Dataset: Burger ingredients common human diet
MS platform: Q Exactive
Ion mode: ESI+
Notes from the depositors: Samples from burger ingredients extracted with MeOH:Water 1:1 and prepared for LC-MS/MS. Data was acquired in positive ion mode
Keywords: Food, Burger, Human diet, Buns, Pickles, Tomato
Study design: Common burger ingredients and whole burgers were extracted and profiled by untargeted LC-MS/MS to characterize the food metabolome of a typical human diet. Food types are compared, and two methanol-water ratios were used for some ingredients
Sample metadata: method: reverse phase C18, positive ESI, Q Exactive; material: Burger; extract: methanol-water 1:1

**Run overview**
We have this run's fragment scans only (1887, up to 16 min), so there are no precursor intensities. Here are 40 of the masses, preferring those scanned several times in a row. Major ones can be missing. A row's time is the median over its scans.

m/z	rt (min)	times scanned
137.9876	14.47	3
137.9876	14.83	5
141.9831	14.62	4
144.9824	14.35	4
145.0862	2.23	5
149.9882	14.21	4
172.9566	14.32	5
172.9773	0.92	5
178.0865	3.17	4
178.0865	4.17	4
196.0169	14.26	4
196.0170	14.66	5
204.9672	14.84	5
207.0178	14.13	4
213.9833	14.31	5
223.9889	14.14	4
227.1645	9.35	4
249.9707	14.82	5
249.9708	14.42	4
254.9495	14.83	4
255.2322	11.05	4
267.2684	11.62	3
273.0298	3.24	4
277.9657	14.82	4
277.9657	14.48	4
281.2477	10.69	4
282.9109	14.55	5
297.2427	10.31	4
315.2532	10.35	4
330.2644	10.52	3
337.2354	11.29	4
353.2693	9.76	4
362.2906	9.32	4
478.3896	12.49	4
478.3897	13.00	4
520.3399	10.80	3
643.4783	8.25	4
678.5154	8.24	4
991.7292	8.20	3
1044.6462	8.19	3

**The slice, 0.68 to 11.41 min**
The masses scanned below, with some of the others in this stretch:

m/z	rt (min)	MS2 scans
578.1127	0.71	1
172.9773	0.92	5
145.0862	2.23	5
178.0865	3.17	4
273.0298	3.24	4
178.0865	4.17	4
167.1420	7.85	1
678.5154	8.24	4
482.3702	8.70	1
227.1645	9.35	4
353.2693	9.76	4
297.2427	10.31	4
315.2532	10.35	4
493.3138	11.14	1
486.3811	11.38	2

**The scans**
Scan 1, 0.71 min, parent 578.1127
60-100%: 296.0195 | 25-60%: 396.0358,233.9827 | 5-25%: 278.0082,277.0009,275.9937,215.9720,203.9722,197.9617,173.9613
Candidate ion formulas, none certain: C29H24NO10S+, score 0.13.

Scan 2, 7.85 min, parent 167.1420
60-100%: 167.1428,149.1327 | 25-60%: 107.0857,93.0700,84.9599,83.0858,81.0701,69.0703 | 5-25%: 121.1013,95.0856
Mass differences fit H2O to 149.1327, C2H6O to 121.1013. Low-mass fragments fit 149.1327 C11H17+, 121.1013 C9H13+, 107.0857 C8H11+, 95.0856 C7H11+, 93.0700 C7H9+, 83.0858 C6H11+, 81.0701 C6H9+, 69.0703 C5H9+.

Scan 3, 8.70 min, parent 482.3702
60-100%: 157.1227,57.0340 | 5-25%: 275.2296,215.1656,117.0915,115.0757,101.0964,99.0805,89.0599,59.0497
Likely formula C24H48O8 ([M+NH4]+, ion C24H52NO8+). Estimated probability 0.86.
Possible structures for C24H48O8 [M+NH4]+ (probability): C=CCOCC(C)OCC(C)OCC(C)OCC(C)OCC(C)OCC(C)OCC(C)O (in silico): 0.22; none of these: 0.78
Fragment ions: m/z 57.0340 C3H5O+; m/z 59.0497 C3H7O+; m/z 89.0599 C4H9O2+; m/z 99.0805 C6H11O+; m/z 101.0964 C6H13O+; m/z 115.0757 C6H11O2+; m/z 117.0915 C6H13O2+; m/z 157.1227 C9H17O2+

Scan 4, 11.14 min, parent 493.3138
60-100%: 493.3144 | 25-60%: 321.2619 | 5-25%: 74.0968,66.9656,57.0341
Composition C26H46NaO7+; not identified further. Another ion of the same compound would help confirm this.

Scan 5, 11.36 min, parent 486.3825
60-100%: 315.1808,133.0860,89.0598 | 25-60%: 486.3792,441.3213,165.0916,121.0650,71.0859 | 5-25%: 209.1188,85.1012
Low-mass fragments fit 165.0916 C10H13O2+, 133.0860 C6H13O3+, 121.0650 C8H9O+, 89.0598 C4H9O2+, 85.1012 C6H13+, 71.0859 C5H11+.

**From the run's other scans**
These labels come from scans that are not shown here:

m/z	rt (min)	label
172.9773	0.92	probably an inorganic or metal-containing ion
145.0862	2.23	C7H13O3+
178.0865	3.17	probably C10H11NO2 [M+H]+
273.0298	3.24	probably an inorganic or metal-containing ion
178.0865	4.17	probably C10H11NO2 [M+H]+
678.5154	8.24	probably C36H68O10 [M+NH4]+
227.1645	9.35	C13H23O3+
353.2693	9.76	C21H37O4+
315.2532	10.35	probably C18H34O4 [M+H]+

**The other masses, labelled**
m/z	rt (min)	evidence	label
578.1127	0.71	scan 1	unlabelled
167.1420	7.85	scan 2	unlabelled
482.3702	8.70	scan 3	probably C24H48O8 [M+NH4]+
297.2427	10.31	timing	probably [M+H-H2O]+ of the molecule that gives 315.2532 (C18H34O4)
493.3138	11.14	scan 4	probably C26H46NaO7+
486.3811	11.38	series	likely an ethoxylated polymer, one of a series with steps of C2H4O

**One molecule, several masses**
- At 10.35 min, 2 masses probably come from one molecule, C18H34O4: 315.2532 [M+H]+ and 297.2427 [M+H-H2O]+.